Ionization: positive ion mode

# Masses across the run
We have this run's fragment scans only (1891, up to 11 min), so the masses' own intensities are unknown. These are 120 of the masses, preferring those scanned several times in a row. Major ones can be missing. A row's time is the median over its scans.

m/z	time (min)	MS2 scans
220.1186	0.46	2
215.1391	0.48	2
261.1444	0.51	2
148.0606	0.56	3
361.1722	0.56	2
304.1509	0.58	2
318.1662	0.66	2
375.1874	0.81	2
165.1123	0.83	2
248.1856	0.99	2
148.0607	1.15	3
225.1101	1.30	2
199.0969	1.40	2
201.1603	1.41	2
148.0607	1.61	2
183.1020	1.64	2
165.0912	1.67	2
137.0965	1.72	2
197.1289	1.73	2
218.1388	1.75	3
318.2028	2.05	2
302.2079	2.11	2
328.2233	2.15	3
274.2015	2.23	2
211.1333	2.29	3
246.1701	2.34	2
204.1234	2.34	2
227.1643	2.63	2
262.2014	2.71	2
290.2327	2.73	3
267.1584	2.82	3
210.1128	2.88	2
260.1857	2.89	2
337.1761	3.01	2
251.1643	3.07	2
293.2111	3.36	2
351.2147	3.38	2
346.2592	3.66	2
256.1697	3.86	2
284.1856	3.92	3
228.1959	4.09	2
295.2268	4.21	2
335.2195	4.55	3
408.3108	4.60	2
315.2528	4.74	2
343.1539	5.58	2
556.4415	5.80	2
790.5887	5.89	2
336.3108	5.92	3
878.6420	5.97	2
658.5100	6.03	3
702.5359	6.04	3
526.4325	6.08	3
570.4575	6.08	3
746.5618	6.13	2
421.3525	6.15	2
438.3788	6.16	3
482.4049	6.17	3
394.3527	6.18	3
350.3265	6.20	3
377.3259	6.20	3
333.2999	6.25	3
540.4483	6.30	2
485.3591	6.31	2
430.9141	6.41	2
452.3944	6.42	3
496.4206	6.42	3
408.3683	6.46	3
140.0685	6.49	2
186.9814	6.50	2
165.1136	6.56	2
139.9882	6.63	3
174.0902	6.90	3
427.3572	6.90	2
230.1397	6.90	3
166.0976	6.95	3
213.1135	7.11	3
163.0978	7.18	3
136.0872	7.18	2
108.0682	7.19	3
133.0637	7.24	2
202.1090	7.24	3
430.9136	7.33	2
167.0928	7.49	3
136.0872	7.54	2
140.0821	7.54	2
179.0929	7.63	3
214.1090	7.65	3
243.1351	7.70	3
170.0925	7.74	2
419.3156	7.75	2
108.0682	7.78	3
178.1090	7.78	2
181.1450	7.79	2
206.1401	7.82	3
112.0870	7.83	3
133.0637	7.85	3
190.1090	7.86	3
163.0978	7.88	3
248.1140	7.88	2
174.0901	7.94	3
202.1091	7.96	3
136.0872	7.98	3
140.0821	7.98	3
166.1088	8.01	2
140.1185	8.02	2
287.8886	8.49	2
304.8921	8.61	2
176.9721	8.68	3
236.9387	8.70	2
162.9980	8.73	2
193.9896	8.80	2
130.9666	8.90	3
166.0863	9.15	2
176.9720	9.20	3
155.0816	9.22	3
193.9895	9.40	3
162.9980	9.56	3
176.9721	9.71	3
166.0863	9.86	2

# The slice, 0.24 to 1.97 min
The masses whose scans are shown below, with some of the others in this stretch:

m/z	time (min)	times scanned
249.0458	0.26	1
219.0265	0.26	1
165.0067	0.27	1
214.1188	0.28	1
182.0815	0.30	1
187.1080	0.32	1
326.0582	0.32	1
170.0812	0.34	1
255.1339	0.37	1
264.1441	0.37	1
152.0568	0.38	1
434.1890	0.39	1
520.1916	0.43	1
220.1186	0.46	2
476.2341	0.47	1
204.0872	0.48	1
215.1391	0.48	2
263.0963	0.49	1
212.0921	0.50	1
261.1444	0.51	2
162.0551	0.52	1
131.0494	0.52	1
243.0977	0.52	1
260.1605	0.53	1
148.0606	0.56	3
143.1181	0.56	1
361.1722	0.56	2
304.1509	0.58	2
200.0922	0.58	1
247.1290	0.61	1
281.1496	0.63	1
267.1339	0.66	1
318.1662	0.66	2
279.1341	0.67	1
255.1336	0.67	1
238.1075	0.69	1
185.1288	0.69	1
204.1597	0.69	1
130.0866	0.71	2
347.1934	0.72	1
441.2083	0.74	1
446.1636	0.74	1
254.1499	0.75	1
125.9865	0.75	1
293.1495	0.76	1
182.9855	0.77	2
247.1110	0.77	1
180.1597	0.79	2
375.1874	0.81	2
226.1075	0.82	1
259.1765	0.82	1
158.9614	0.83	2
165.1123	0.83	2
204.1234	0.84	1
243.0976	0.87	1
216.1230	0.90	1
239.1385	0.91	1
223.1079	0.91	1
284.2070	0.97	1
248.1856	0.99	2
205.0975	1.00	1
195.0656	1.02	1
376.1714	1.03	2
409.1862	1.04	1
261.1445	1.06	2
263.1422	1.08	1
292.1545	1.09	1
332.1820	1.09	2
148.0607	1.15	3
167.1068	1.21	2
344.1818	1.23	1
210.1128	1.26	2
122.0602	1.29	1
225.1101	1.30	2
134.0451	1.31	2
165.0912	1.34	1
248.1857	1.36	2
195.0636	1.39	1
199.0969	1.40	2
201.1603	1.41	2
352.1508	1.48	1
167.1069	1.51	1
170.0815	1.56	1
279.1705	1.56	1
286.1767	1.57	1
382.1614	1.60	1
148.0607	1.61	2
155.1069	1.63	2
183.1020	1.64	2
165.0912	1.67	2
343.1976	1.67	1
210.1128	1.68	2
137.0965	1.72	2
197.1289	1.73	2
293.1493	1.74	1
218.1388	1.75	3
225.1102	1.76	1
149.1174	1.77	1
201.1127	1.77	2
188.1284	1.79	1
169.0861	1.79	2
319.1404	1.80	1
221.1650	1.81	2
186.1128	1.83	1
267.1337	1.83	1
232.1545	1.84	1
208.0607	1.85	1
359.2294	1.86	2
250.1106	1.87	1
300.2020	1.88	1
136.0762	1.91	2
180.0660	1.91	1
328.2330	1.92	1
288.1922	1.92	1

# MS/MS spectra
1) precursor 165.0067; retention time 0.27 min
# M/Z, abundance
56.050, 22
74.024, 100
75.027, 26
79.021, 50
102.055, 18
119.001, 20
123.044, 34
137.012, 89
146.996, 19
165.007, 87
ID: Composition C5H6KN2O2+; not identified further. Possibly formed in the source. Confidence 0.98.
Peak formulas, by exact mass:
  165.007 = precursor
  146.996 = C5H4KN2O+ (loss of H2O)
  137.012 = C4H6KN2O+ (loss of CO)
  119.001 = C4H4KN2+ (loss of CH2O2)
  74.024 = C2H4NO2+ (loss of C3H2KN)
  56.050 = C3H6N+ (loss of C2KNO2)

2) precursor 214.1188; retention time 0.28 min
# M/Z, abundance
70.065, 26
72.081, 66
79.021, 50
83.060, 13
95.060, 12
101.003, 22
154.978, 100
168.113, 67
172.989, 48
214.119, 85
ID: C9H16N3O3+; most likely C9H15N3O3 as [M+H]+. No structure assigned.

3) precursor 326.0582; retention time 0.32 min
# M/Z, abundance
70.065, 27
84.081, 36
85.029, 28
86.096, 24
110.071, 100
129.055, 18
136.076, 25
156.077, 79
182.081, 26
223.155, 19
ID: Small ions: 156.077 C6H10N3O2+, 110.071 C5H8N3+, 86.096 C5H12N+, 85.029 C4H5O2+, 84.081 C5H10N+, 70.065 C4H8N+.

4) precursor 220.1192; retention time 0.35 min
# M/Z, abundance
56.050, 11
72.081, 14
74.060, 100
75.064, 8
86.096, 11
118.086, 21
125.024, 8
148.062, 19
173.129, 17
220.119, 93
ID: [M+H]+ of C10H13N5O; best candidate, uncertain: Zeatin, CC(=CCNc1nc[nH]c2ncnc1-2)CO. Confidence 0.63.
Peak formulas, by exact mass:
  220.119 = precursor
  148.062 = C6H6N5+ (loss of C4H8O)
  74.060 = C3H8NO+ (loss of C7H6N4)
  72.081 = C4H10N+ (loss of C6H4N4O)
  56.050 = C3H6N+ (loss of C7H8N4O)
Chance of each structure for C10H13N5O [M+H]+:
  Zeatin, CC(=CCNc1nc[nH]c2ncnc1-2)CO (0.63)
  1-(7H-purin-6-yl)piperidin-4-ol, OC1CCN(c2ncnc3nc[nH]c23)CC1 (0.04)
  something else (0.33)

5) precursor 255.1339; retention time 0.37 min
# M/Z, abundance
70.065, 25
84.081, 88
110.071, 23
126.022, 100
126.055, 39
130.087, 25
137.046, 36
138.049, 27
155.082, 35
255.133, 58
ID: Tentative composition C12H19N2O4+. Confidence 0.80.
Peak formulas, by exact mass:
  255.133 = precursor
  155.082 = C7H11N2O2+ (loss of C5H8O2)
  130.087 = C6H12NO2+ (loss of C6H7NO2)
  126.055 = C6H8NO2+ (loss of C6H11NO2)
  84.081 = C5H10N+ (loss of C7H9NO4)
  70.065 = C4H8N+ (loss of C8H11NO4)
Chance of each structure for C12H18N2O4 [M+H]+:
  Pyridosine, Cc1cc(=O)c(O)cn1CCCCC(N)C(=O)O (0.07)
  Furosine, NC(CCCCNCC(=O)c1ccco1)C(=O)O (0.03)
  something else (0.90)

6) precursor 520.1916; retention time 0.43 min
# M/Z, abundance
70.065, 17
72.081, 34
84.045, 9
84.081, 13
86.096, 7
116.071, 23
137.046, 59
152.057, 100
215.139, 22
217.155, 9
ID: Small ions: 137.046 C5H5N4O+, 116.071 C5H10NO2+, 86.096 C5H12N+, 84.081 C5H10N+, 84.045 C4H6NO+, 72.081 C4H10N+, 70.065 C4H8N+.

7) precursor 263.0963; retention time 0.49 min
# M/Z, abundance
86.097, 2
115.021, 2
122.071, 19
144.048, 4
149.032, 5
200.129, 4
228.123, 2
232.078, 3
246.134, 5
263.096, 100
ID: [M+H]+ of C12H14N4OS; best candidate, uncertain: Thiochrome, CC1=C(CCO)SC2=Nc3nc(C)ncc3CN21. The call may need more than this one scan. Confidence 0.55.
Peak formulas, by exact mass:
  263.096 = precursor
  232.078 = C11H12N4S+•
  144.048 = C6H10NOS+ (loss of C6H5N3)
  122.071 = C6H8N3+ (loss of C6H7NOS)
  115.021 = C5H7OS+ (loss of C7H8N4)
Chance of each structure for C12H14N4OS [M+H]+:
  Thiochrome, CC1=C(CCO)SC2=Nc3nc(C)ncc3CN21 (0.55)
  something else (0.45)

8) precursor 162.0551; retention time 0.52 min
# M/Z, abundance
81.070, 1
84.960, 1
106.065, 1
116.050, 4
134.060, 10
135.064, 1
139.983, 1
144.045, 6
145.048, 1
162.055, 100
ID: Composition C9H8NO2+; not identified further. Confidence 1.00.
Peak formulas, by exact mass:
  162.055 = precursor
  144.045 = C9H6NO+ (loss of H2O)
  134.060 = C8H8NO+ (loss of CO)
  116.050 = C8H6N+ (loss of CH2O2)
  106.065 = C7H8N+ (loss of C2O2)

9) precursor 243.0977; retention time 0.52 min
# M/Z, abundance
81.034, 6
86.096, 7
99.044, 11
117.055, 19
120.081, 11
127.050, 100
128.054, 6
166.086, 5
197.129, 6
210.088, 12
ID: [M+H]+ of C10H14N2O5. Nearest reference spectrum Thymidine, Cc1cn(C2CC(O)C(CO)O2)c(=O)[nH]c1=O; the fit is partial, so an isomer is as likely.
Peak formulas, by exact mass:
  127.050 = C5H7N2O2+ (loss of C5H8O3)
  117.055 = C5H9O3+ (loss of C5H6N2O2)
  99.044 = C5H7O2+ (loss of C5H8N2O3)
  81.034 = C5H5O+ (loss of C5H10N2O4)

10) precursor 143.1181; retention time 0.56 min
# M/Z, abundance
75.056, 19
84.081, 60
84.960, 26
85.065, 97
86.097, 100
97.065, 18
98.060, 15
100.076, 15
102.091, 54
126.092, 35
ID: Composition C7H15N2O+; not identified further. Confidence 0.93.
Peak formulas, by exact mass:
  126.092 = C7H12NO+ (loss of NH3)
  102.091 = C5H12NO+ (loss of C2H3N)
  100.076 = C5H10NO+ (loss of C2H5N)
  98.060 = C5H8NO+ (loss of C2H7N)
  97.065 = C6H9O+ (loss of CH6N2)
  86.097 = C5H12N+ (loss of C2H3NO)
  85.065 = C5H9O+ (loss of C2H6N2)
  84.081 = C5H10N+ (loss of C2H5NO)
  75.056 = C2H7N2O+ (loss of C5H8)

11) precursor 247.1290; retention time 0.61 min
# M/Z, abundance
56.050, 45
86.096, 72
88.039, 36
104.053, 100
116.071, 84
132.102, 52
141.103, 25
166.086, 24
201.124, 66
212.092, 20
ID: Composition C10H19N2O5+; not identified further. Confidence 1.00.
Peak formulas, by exact mass:
  212.092 = C10H14NO4+ (loss of H2O + NH3)
  201.124 = C9H17N2O3+ (loss of CH2O2)
  166.086 = C9H12NO2+
  141.103 = C7H13N2O+ (loss of C3H6O4)
  132.102 = C6H14NO2+ (loss of C4H5NO3)
  116.071 = C5H10NO2+ (loss of C5H9NO3)
  88.039 = C3H6NO2+ (loss of C7H13NO3)
  86.096 = C5H12N+ (loss of C5H7NO5)
  56.050 = C3H6N+ (loss of C7H13NO5)

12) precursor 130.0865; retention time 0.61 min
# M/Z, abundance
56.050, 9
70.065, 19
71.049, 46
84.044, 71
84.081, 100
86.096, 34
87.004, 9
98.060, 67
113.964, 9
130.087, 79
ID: Level 3: related to the [M+H]+ ion of Glutamic acid gamma methyl ester, COC(=O)CCC(N)C(=O)O, with -O2 (-31.9898 Da). (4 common, 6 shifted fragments) Formula C6H11NO2, [M+H]+. The scaffold is a hypothesis.
Peak formulas, by exact mass:
  130.087 = precursor
  98.060 = C5H8NO+ (loss of CH4O)
  84.081 = C5H10N+ (loss of CH2O2)
  84.044 = C4H6NO+ (loss of C2H6O)
  71.049 = C4H7O+ (loss of C2H5NO)
  70.065 = C4H8N+ (loss of C2H4O2)
  56.050 = C3H6N+ (loss of C3H6O2)

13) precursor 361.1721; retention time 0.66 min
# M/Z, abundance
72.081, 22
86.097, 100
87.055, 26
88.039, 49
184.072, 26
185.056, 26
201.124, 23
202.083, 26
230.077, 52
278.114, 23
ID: C14H25N4O7+; most likely C14H24N4O7 as [M+H]+. No structure assigned. Confidence 0.97.
Peak formulas, by exact mass:
  278.114 = C13H16N3O4+
  230.077 = C8H12N3O5+ (loss of C6H13NO2)
  202.083 = C7H12N3O4+ (loss of C7H13NO3)
  201.124 = C9H17N2O3+ (loss of C5H8N2O4)
  185.056 = C7H9N2O4+ (loss of C7H16N2O3)
  88.039 = C3H6NO2+
  87.055 = C3H7N2O+
  86.097 = C5H12N+
  72.081 = C4H10N+

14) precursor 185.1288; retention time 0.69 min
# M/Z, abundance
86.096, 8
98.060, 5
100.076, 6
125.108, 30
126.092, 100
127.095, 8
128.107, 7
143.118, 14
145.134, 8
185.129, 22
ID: C9H17N2O2+; most likely C9H16N2O2 as [M+H]+. No structure assigned. Confidence 0.78.
Peak formulas, by exact mass:
  185.129 = precursor
  143.118 = C7H15N2O+ (loss of C2H2O)
  128.107 = C7H14NO+ (loss of C2H3NO)
  126.092 = C7H12NO+ (loss of C2H5NO)
  125.108 = C7H13N2+ (loss of C2H4O2)
  100.076 = C5H10NO+ (loss of C4H7NO)
  98.060 = C5H8NO+ (loss of C4H9NO)
  86.096 = C5H12N+ (loss of C4H5NO2)
Chance of each structure for C9H16N2O2 [M+H]+:
  N-[3-(2-oxopyrrolidin-1-yl)propyl]acetamide, CC(=O)NCCCN1CCCC1=O (0.47)
  something else (0.53)

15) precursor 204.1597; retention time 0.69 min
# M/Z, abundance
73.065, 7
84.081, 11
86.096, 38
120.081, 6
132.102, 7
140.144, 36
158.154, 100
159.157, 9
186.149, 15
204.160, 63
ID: C10H22NO3+; most likely C10H21NO3 as [M+H]+. No structure assigned. Confidence 0.95.
Peak formulas, by exact mass:
  204.160 = precursor
  186.149 = C10H20NO2+ (loss of H2O)
  158.154 = C9H20NO+ (loss of CH2O2)
  140.144 = C9H18N+ (loss of CH2O2 + H2O)
  132.102 = C6H14NO2+ (loss of C4H8O)
  120.081 = C8H10N+
  86.096 = C5H12N+ (loss of C5H10O3)
  84.081 = C5H10N+ (loss of C5H12O3)
  73.065 = C4H9O+ (loss of C6H13NO2)
Chance of each structure for C10H21NO3 [M+H]+:
  2-(2-hydroxybutylamino)-4-methylpentanoic acid, CCC(O)CNC(CC(C)C)C(=O)O (0.21)
  2-(3-hydroxybutan-2-ylamino)-4-methylpentanoic acid, CC(C)CC(NC(C)C(C)O)C(=O)O (0.16)
  something else (0.63)

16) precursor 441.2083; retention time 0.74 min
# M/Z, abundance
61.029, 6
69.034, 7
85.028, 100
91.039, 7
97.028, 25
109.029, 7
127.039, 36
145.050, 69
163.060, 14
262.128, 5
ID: C17H33N2O11+; most likely C17H29NO11 as [M+NH4]+. No structure assigned. Confidence 0.99. Class: Organooxygen compounds.
Peak formulas, by exact mass:
  262.128 = C11H20NO6+ (loss of C6H13NO5)
  163.060 = C6H11O5+
  145.050 = C6H9O4+
  127.039 = C6H7O3+
  109.029 = C6H5O2+
  97.028 = C5H5O2+
  91.039 = C3H7O3+
  85.028 = C4H5O2+
  69.034 = C4H5O+
  61.029 = C2H5O2+
Chance of each structure for C17H29NO11 [M+NH4]+:
  Neolinustatin, CCC(C)(C#N)OC1OC(COC2OC(CO)C(O)C(O)C2O)C(O)C(O)C1O (0.15)
  something else (0.85)

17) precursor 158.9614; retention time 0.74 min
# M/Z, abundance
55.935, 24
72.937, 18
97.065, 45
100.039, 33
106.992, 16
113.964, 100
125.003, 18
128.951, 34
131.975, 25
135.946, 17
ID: Likely salt cluster ion. Confidence 0.80.

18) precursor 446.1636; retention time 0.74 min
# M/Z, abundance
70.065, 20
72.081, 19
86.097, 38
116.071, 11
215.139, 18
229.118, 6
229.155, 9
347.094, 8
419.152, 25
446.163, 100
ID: Appears at about the same time as scan 16, and together they fit one molecule, C17H29NO11, as [M+NH4]+ there and [M+Na]+ here. The ion is then C17H29NNaO11+.
Peak formulas, by exact mass:
  446.163 = precursor
  419.152 = C16H28NaO11+ (loss of HCN)
  347.094 = C12H20NaO10+ (loss of C5H9NO)
  116.071 = C5H10NO2+
  86.097 = C5H12N+
  72.081 = C4H10N+
  70.065 = C4H8N+

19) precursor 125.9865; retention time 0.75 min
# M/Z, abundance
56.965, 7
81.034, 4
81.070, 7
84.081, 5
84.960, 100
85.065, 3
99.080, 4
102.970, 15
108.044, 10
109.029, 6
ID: Probably not a sample metabolite as such: calcium adduct ion, CaC3H4NO2+. Confidence 0.65.

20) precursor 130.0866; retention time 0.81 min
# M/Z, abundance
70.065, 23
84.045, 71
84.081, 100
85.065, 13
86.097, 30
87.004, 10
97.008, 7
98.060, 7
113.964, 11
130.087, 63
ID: C6H12NO2+; most likely C6H11NO2 as [M+H]+. No structure assigned. Confidence 0.80.
Peak formulas, by exact mass:
  130.087 = precursor
  98.060 = C5H8NO+ (loss of CH4O)
  86.097 = C5H12N+ (loss of CO2)
  85.065 = C5H9O+ (loss of CH3NO)
  84.081 = C5H10N+ (loss of CH2O2)
  84.045 = C4H6NO+ (loss of C2H6O)
  70.065 = C4H8N+ (loss of C2H4O2)

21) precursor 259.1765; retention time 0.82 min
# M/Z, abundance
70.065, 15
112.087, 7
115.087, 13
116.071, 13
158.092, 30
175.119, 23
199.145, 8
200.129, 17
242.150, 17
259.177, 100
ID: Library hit: Arg-C5:0; C11H22N4O3; [M+H]+; CCCCC(=O)NC(CCCNC(=N)N)C(=O)O.
Peak formulas, by exact mass:
  259.177 = precursor
  242.150 = C11H20N3O3+ (loss of NH3)
  200.129 = C10H18NO3+ (*CCCC(NC(=O)CCCC)C(=O)O)
  199.145 = C10H19N2O2+ (loss of CH4N2O)
  175.119 = C6H15N4O2+ (*NC(CCCNC(=N)N)C(=O)O)
  158.092 = C6H12N3O2+ (*C(CCCNC(=N)N)C(=O)O)
  116.071 = C5H10NO2+ (loss of C6H13N3O)
  115.087 = C5H11N2O+ (loss of C6H12N2O2)
  112.087 = C5H10N3+ (loss of C6H13NO3)
  70.065 = C4H8N+ (loss of C7H15N3O3)

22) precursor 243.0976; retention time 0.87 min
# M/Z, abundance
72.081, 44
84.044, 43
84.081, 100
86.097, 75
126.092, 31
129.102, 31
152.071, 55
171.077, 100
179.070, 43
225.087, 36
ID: C10H15N2O5+; most likely C10H14N2O5 as [M+H]+. No structure assigned. Confidence 0.71.
Peak formulas, by exact mass:
  225.087 = C10H13N2O4+ (loss of H2O)
  171.077 = C7H11N2O3+ (loss of C3H4O2)
  152.071 = C8H10NO2+ (loss of C2H5NO3)
  129.102 = C6H13N2O+ (loss of C4H2O4)
  126.092 = C7H12NO+ (loss of C3H3NO4)
  86.097 = C5H12N+ (loss of C5H3NO5)
  84.081 = C5H10N+ (loss of C5H5NO5)
  84.044 = C4H6NO+ (loss of C6H9NO4)
  72.081 = C4H10N+ (loss of C6H5NO5)

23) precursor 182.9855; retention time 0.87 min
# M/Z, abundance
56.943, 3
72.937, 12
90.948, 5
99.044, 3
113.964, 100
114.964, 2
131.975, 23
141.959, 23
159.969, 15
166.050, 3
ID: Likely inorganic or metal-containing ion. Confidence 0.80.

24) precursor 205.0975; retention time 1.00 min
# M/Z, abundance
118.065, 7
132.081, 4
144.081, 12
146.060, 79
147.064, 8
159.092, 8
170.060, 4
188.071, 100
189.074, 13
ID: [M+H]+, C11H12N2O2, NC(Cc1c[nH]c2ccccc12)C(=O)O, Tryptophan [level 2] Alternative with the same formula: O=C(O)CNCc1c[nH]c2ccccc12.
Peak formulas, by exact mass:
  188.071 = C11H10NO2+ (loss of NH3)
  170.060 = C11H8NO+ (loss of H2O + NH3)
  159.092 = C10H11N2+ (loss of CH2O2)
  146.060 = C9H8NO+ (loss of C2H5NO)
  144.081 = C10H10N+ (loss of CH3NO2)
  132.081 = C9H10N+ (loss of C2H3NO2)
  118.065 = C8H8N+ (loss of C3H5NO2)

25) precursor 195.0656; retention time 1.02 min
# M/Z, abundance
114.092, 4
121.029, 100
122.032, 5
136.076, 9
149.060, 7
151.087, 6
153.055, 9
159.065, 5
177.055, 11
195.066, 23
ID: C10H11O4+; most likely C10H10O4 as [M+H]+. No structure assigned. Confidence 0.94.
Peak formulas, by exact mass:
  195.066 = precursor
  177.055 = C10H9O3+ (loss of H2O)
  153.055 = C8H9O3+ (loss of C2H2O)
  149.060 = C9H9O2+ (loss of CH2O2)
  121.029 = C7H5O2+ (loss of C3H6O2)

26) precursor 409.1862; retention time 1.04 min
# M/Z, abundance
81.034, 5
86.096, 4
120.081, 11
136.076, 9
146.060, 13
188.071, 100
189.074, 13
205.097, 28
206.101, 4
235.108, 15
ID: Appears at about the same time as scan 24, and the two masses fit one molecule, C11H12N2O2, as [M+H]+ there and [2M+H]+ here. So this ion is probably C22H25N4O4+.
Peak formulas, by exact mass:
  235.108 = C12H15N2O3+ (loss of C10H10N2O)
  205.097 = C11H13N2O2+
  188.071 = C11H10NO2+
  146.060 = C9H8NO+
  136.076 = C8H10NO+
  120.081 = C8H10N+
  81.034 = C5H5O+
Chance of each structure for C22H24N4O4 [M+H]+:
  NCC(=O)NC(Cc1ccccc1)C(=O)NC(Cc1c[nH]c2ccccc12)C(=O)O (0.33)
  NC(Cc1ccccc1)C(=O)NCC(=O)NC(Cc1c[nH]c2ccccc12)C(=O)O (0.09)
  something else (0.58)

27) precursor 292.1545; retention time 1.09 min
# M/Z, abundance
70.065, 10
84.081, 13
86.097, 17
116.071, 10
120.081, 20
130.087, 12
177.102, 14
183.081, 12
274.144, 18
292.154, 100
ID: Tentative composition C16H22NO4+. Confidence 0.63.
Peak formulas, by exact mass:
  292.154 = precursor
  274.144 = C16H20NO3+ (loss of H2O)
  183.081 = C13H11O+
  130.087 = C6H12NO2+ (loss of C10H10O2)
  120.081 = C8H10N+ (loss of C8H12O4)
  116.071 = C5H10NO2+ (loss of C11H12O2)
  86.097 = C5H12N+
  84.081 = C5H10N+
  70.065 = C4H8N+

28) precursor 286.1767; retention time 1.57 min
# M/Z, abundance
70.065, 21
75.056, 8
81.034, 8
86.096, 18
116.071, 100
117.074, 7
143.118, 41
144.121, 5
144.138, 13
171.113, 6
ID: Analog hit: H-Ile-Pro-OH | CCC(C)C(N)C(=O)N1CCCC1C(=O)O | [M+H]+ | delta +57.0215 | +C2H3NO. 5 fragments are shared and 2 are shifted. Ion C13H24N3O4+, neutral C13H23N3O4. Treat the relationship as a lead only.
Peak formulas, by exact mass:
  143.118 = C7H15N2O+ (loss of C6H9NO3)
  116.071 = C5H10NO2+ (loss of C8H14N2O2)
  86.096 = C5H12N+
  70.065 = C4H8N+

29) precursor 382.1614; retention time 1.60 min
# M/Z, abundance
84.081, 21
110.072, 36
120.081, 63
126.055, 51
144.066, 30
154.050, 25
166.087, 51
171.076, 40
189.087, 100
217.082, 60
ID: C17H24N3O7+; most likely C17H23N3O7 as [M+H]+. No structure assigned. Confidence 0.97.
Peak formulas, by exact mass:
  217.082 = C8H13N2O5+ (loss of C9H11NO2)
  189.087 = C7H13N2O4+ (loss of C10H11NO3)
  171.076 = C7H11N2O3+
  166.087 = C9H12NO2+
  154.050 = C7H8NO3+
  144.066 = C6H10NO3+
  126.055 = C6H8NO2+
  120.081 = C8H10N+
  110.072 = C5H8N3+
  84.081 = C5H10N+
Chance of each structure for C17H23N3O7 [M+H]+:
  Ser-Glu-Phe, NC(CO)C(=O)NC(CCC(=O)O)C(=O)NC(Cc1ccccc1)C(=O)O (0.48)
  something else (0.52)

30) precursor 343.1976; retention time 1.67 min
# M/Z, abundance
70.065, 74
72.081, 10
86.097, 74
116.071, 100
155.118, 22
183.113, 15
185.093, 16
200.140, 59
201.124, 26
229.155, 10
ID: C15H27N4O5+; most likely C15H26N4O5 as [M+H]+. No structure assigned. Confidence 0.97.
Peak formulas, by exact mass:
  229.155 = C11H21N2O3+ (loss of C4H6N2O2)
  201.124 = C9H17N2O3+ (loss of C6H10N2O2)
  200.140 = C9H18N3O2+ (loss of C6H9NO3)
  185.093 = C8H13N2O3+ (loss of C7H14N2O2)
  183.113 = C9H15N2O2+ (loss of C6H12N2O3)
  155.118 = C8H15N2O+ (loss of C7H12N2O4)
  116.071 = C5H10NO2+
  86.097 = C5H12N+
  72.081 = C4H10N+
  70.065 = C4H8N+
Chance of each structure for C15H26N4O5 [M+H]+:
  Asn-Ile-Pro, CCC(C)C(NC(=O)C(N)CC(N)=O)C(=O)N1CCCC1C(=O)O (0.11)
  Asn-Leu-Pro, CC(C)CC(NC(=O)C(N)CC(N)=O)C(=O)N1CCCC1C(=O)O (0.06)
  something else (0.83)

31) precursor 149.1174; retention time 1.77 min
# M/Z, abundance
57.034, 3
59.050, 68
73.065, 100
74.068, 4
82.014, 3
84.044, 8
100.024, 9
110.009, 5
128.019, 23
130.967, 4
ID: C7H17O3+; most likely C7H16O3 as [M+H]+. No structure assigned. Confidence 0.99. Class: Organooxygen compounds.
Peak formulas, by exact mass:
  73.065 = C4H9O+ (loss of C3H8O2)
  59.050 = C3H7O+ (loss of C4H10O2)

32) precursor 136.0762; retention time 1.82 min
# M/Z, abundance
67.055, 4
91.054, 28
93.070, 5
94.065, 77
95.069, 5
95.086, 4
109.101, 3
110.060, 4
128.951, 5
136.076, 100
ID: Composition C8H10NO+; not identified further. Confidence 1.00.
Peak formulas, by exact mass:
  136.076 = precursor
  110.060 = C6H8NO+ (loss of C2H2)
  94.065 = C6H8N+ (loss of C2H2O)
  93.070 = C7H9+ (loss of HNCO)
  91.054 = C7H7+ (loss of CH3NO)
  67.055 = C5H7+ (loss of C3H3NO)

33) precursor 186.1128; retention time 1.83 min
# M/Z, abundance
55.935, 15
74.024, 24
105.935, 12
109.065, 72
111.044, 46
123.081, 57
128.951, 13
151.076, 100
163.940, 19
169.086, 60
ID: Composition C9H16NO3+; not identified further. Confidence 0.99.
Peak formulas, by exact mass:
  169.086 = C9H13O3+ (loss of NH3)
  151.076 = C9H11O2+ (loss of H2O + NH3)
  123.081 = C8H11O+ (loss of CH5NO2)
  111.044 = C6H7O2+ (loss of C3H9NO)
  109.065 = C7H9O+ (loss of C2H7NO2)

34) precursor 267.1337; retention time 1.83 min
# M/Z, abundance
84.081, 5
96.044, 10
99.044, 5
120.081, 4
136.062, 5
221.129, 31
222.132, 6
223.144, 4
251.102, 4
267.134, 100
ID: Tentative composition C13H19N2O4+. Confidence 0.55.
Peak formulas, by exact mass:
  267.134 = precursor
  251.102 = C12H15N2O4+ (loss of CH4)
  223.144 = C12H19N2O2+ (loss of CO2)
  221.129 = C12H17N2O2+ (loss of CH2O2)
  120.081 = C8H10N+ (loss of C5H9NO4)
  99.044 = C5H7O2+ (loss of C8H12N2O2)
  96.044 = C5H6NO+ (loss of C8H13NO3)
  84.081 = C5H10N+ (loss of C8H9NO4)

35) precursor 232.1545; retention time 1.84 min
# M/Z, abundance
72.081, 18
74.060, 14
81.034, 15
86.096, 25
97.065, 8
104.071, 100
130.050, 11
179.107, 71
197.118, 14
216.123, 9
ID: Composition C11H22NO4+; not identified further. Confidence 1.00.
Peak formulas, by exact mass:
  216.123 = C10H18NO4+ (loss of CH4)
  197.118 = C11H17O3+ (loss of H2O + NH3)
  179.107 = C11H15O2+ (loss of 2 H2O + NH3)
  97.065 = C6H9O+ (loss of C5H13NO3)
  81.034 = C5H5O+

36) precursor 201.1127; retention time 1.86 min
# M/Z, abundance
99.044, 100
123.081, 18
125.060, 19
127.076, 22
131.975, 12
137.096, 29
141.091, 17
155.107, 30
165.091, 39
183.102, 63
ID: Composition C10H17O4+; not identified further. Confidence 1.00.
Peak formulas, by exact mass:
  183.102 = C10H15O3+ (loss of H2O)
  165.091 = C10H13O2+ (loss of 2 H2O)
  155.107 = C9H15O2+ (loss of CH2O2)
  141.091 = C8H13O2+ (loss of C2H4O2)
  137.096 = C9H13O+ (loss of CH2O2 + H2O)
  127.076 = C7H11O2+ (loss of C3H6O2)
  125.060 = C7H9O2+ (loss of C3H8O2)
  123.081 = C8H11O+ (loss of C2H6O3)
  99.044 = C5H7O2+ (loss of C5H10O2)

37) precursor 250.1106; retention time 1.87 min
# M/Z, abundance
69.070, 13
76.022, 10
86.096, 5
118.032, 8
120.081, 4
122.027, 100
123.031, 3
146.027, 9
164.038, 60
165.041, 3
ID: C10H20NO4S+; most likely C10H19NO4S as [M+H]+. No structure assigned. Confidence 0.95.
Peak formulas, by exact mass:
  164.038 = C5H10NO3S+ (loss of C5H10O)
  146.027 = C5H8NO2S+ (loss of C5H12O2)
  122.027 = C3H8NO2S+ (loss of C7H12O2)
  118.032 = C4H8NOS+ (loss of C6H12O3)
  86.096 = C5H12N+ (loss of C5H8O4S)
  76.022 = C2H6NS+ (loss of C8H14O4)
  69.070 = C5H9+ (loss of C5H11NO4S)
Chance of each structure for C10H19NO4S [M+H]+:
  N-acetylfelinine*, CC(=O)NC(CSC(C)(C)CCO)C(=O)O (0.17)
  CC(=O)NC(CSCCC(C)(C)O)C(=O)O (0.04)
  something else (0.79)

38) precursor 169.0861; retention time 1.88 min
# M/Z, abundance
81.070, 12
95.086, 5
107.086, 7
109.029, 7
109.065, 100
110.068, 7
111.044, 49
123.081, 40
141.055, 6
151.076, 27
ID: Composition C9H13O3+; not identified further. Confidence 1.00.
Peak formulas, by exact mass:
  151.076 = C9H11O2+ (loss of H2O)
  141.055 = C7H9O3+ (loss of C2H4)
  123.081 = C8H11O+ (loss of CH2O2)
  111.044 = C6H7O2+ (loss of C3H6O)
  109.065 = C7H9O+ (loss of C2H4O2)
  109.029 = C6H5O2+ (loss of C3H8O)
  107.086 = C8H11+ (loss of CH2O3)
  95.086 = C7H11+ (loss of C2H2O3)
  81.070 = C6H9+ (loss of C3H4O3)

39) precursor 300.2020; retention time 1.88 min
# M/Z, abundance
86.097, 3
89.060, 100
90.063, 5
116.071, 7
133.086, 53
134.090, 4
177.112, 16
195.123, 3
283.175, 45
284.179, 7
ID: [M+NH4]+ of C12H26O7: Hexaethylene glycol, OCCOCCOCCOCCOCCOCCO. Confidence 0.93.
Peak formulas, by exact mass:
  283.175 = C12H27O7+ (loss of NH3)
  133.086 = C6H13O3+ (*CCOCCOCCO)
  89.060 = C4H9O2+ (*CCOCCO)
Chance of each structure for C12H26O7 [M+NH4]+:
  Hexaethylene glycol, OCCOCCOCCOCCOCCOCCO (0.93)
  something else (0.07)

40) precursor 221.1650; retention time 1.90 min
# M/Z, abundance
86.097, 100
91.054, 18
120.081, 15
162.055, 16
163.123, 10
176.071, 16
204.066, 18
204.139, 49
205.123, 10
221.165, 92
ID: C13H21N2O+; most likely C13H20N2O as [M+H]+. No structure assigned. Confidence 0.80.
Peak formulas, by exact mass:
  221.165 = precursor
  204.139 = C13H18NO+ (loss of NH3)
  163.123 = C10H15N2+ (loss of C3H6O)
  120.081 = C8H10N+ (loss of C5H11NO)
  91.054 = C7H7+ (loss of C6H14N2O)
  86.097 = C5H12N+ (loss of C8H9NO)
Chance of each structure for C13H20N2O [M+H]+:
  prilocaine, CCCNC(C)C(=O)Nc1ccccc1C (0.12)
  N-(5-aminopentyl)-2-phenylacetamide, NCCCCCNC(=O)Cc1ccccc1 (in silico) (0.11)
  something else (0.77)

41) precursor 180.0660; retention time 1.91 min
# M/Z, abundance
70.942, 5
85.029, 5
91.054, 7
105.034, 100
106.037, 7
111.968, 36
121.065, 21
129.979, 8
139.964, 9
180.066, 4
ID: Composition C9H10NO3+; not identified further. Confidence 1.00.
Peak formulas, by exact mass:
  180.066 = precursor
  121.065 = C8H9O+ (loss of CHNO2)
  105.034 = C7H5O+ (loss of C2H5NO2)
  91.054 = C7H7+ (loss of C2H3NO3)
  85.029 = C4H5O2+ (loss of C5H5NO)

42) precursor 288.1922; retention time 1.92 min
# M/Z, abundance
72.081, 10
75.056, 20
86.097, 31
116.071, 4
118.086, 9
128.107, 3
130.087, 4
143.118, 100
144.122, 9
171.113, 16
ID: C13H26N3O4+; most likely C13H25N3O4 as [M+H]+. No structure assigned. Confidence 0.97.
Peak formulas, by exact mass:
  171.113 = C8H15N2O2+ (loss of C5H11NO2)
  143.118 = C7H15N2O+ (loss of C6H11NO3)
  118.086 = C5H12NO2+ (loss of C8H14N2O2)
  86.097 = C5H12N+
  75.056 = C2H7N2O+
  72.081 = C4H10N+
Chance of each structure for C13H25N3O4 [M+H]+:
  Gly-Ile-Val, CCC(C)C(NC(=O)CN)C(=O)NC(C(=O)O)C(C)C (0.23)
  Gly-Leu-Val, CC(C)CC(NC(=O)CN)C(=O)NC(C(=O)O)C(C)C (0.07)
  something else (0.70)

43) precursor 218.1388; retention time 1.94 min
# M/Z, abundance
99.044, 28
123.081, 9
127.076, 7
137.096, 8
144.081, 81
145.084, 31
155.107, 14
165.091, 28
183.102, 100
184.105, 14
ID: C10H20NO4+; most likely C10H16O4 as [M+NH4]+. No structure assigned. Confidence 0.93.
Peak formulas, by exact mass:
  183.102 = C10H15O3+ (loss of H2O + NH3)
  165.091 = C10H13O2+ (loss of 2 H2O + NH3)
  155.107 = C9H15O2+ (loss of CH5NO2)
  137.096 = C9H13O+
  127.076 = C7H11O2+ (loss of C3H9NO2)
  123.081 = C8H11O+
  99.044 = C5H7O2+ (loss of C5H13NO2)
Chance of each structure for C10H16O4 [M+NH4]+:
  6,9-dioxo-decanoic acid, CC(=O)CCC(=O)CCCCC(=O)O (0.44)
  something else (0.56)

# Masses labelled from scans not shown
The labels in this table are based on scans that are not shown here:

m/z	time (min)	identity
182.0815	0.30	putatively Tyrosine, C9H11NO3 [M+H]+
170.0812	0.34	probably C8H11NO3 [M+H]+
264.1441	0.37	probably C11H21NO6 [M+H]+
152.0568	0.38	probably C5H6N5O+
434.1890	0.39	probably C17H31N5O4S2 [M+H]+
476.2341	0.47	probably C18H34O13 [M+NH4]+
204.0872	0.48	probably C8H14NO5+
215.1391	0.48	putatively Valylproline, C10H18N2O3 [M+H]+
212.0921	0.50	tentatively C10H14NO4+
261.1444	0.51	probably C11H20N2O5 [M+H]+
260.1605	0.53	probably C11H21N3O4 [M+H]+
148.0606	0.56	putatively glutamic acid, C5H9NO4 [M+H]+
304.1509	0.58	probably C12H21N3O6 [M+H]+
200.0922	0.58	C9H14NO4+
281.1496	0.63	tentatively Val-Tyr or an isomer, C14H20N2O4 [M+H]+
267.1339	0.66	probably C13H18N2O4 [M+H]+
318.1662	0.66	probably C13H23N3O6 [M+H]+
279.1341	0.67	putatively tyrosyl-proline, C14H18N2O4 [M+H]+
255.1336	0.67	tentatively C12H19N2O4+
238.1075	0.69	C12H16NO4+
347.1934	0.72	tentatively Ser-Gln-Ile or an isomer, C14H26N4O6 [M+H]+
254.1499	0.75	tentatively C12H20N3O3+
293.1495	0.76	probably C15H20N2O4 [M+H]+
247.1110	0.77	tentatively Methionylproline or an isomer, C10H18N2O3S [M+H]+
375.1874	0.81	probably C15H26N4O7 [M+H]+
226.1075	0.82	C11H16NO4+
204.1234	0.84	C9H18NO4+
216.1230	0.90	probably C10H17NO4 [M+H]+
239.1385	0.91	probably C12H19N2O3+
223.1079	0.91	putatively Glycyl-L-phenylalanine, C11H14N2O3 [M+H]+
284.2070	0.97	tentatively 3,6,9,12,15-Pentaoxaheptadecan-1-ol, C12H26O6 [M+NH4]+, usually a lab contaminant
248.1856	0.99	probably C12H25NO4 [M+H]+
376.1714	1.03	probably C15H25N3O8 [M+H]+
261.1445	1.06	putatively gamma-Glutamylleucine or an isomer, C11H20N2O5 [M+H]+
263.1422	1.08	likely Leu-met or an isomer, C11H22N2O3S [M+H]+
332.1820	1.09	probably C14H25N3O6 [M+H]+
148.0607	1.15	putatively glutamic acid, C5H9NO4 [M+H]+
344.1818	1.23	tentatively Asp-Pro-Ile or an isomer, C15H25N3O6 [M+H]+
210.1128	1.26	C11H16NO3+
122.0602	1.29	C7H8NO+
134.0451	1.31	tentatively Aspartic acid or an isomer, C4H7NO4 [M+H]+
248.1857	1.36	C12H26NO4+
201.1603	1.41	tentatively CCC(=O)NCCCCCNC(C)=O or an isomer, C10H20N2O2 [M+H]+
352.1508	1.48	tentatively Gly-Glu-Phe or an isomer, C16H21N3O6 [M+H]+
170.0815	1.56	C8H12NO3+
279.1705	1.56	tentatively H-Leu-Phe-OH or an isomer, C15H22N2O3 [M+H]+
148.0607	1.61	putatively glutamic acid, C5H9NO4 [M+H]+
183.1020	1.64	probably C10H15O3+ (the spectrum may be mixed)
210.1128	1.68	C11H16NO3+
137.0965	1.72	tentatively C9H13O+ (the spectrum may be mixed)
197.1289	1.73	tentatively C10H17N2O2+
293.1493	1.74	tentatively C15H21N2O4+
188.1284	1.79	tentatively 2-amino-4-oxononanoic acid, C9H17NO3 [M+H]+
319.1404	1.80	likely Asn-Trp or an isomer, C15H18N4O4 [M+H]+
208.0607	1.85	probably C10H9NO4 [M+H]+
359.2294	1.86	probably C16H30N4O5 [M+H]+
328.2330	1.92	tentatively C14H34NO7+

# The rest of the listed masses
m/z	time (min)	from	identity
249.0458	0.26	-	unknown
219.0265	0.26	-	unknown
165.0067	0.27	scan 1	probably C5H6KN2O2+
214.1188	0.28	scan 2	probably C9H15N3O3 [M+H]+
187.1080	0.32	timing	probably [M+NH4]+ of the molecule that gives 170.0812 (C8H11NO3)
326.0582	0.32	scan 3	unknown
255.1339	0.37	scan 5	tentatively C12H19N2O4+
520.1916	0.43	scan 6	unknown
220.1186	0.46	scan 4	tentatively Zeatin, C10H13N5O [M+H]+
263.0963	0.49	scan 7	tentatively Thiochrome, C12H14N4OS [M+H]+
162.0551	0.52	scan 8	C9H8NO2+
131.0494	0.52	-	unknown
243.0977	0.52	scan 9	tentatively Thymidine or an isomer, C10H14N2O5 [M+H]+
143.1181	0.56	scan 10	C7H15N2O+
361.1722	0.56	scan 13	probably C14H24N4O7 [M+H]+
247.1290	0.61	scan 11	C10H19N2O5+
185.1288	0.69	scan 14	probably C9H16N2O2 [M+H]+
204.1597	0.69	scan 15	probably C10H21NO3 [M+H]+
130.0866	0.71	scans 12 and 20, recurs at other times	probably C6H11NO2 [M+H]+ (perhaps background, or a peak's tail)
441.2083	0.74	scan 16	probably C17H29NO11 [M+NH4]+
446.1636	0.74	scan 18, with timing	probably [M+Na]+ of the molecule that gives 441.2083 (C17H29NO11)
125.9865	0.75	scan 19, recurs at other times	probably a calcium adduct ion (perhaps background, or a peak's tail)
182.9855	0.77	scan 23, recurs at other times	probably an inorganic or metal-containing ion (perhaps background, or a peak's tail)
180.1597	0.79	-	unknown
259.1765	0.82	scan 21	putatively Arg-C5:0, C11H22N4O3 [M+H]+
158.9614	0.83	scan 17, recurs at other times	probably a salt cluster ion (perhaps background, or a peak's tail)
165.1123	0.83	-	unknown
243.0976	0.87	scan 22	probably C10H14N2O5 [M+H]+
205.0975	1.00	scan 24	putatively Tryptophan or an isomer, C11H12N2O2 [M+H]+
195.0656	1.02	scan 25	probably C10H10O4 [M+H]+
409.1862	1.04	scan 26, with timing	probably [2M+H]+ of the molecule that gives 205.0975 (putatively Tryptophan or an isomer)
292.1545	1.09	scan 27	tentatively C16H22NO4+
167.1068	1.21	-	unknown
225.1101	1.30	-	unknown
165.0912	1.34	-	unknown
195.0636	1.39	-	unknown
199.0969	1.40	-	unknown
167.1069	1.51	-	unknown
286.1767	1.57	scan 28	probably C13H23N3O4 [M+H]+
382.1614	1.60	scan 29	probably C17H23N3O7 [M+H]+
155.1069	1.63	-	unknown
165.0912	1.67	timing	probably [M+H-2H2O]+ of the molecule that gives 218.1388 (C10H16O4)
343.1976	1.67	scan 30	probably C15H26N4O5 [M+H]+
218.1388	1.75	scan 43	probably C10H16O4 [M+NH4]+
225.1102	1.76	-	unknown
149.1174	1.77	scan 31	probably C7H16O3 [M+H]+
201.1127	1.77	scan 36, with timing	probably [M+H]+ of the molecule that gives 218.1388 (C10H16O4)
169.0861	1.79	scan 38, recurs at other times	C9H13O3+ (perhaps background, or a peak's tail)
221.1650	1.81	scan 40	probably C13H20N2O [M+H]+
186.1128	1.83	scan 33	C9H16NO3+
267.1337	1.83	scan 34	tentatively C13H19N2O4+
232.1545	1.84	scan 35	C11H22NO4+
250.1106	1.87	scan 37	probably C10H19NO4S [M+H]+
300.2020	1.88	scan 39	Hexaethylene glycol, C12H26O7 [M+NH4]+, usually a lab contaminant
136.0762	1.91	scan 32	C8H10NO+
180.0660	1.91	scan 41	C9H10NO3+
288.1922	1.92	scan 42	probably C13H25N3O4 [M+H]+

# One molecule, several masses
- At 0.34 min, 2 masses probably come from one molecule, C8H11NO3: 170.0812 [M+H]+ and 187.1080 [M+NH4]+.
- At 0.74 min, 2 masses probably come from one molecule, C17H29NO11: 441.2083 [M+NH4]+ and 446.1636 [M+Na]+.
- At 1.00 min, 2 masses probably come from one molecule, putatively Tryptophan or an isomer (C11H12N2O2): 205.0975 [M+H]+ and 409.1862 [2M+H]+.
- At 1.75 min, 3 masses probably come from one molecule, C10H16O4: 218.1388 [M+NH4]+, 201.1127 [M+H]+ and 165.0912 [M+H-2H2O]+.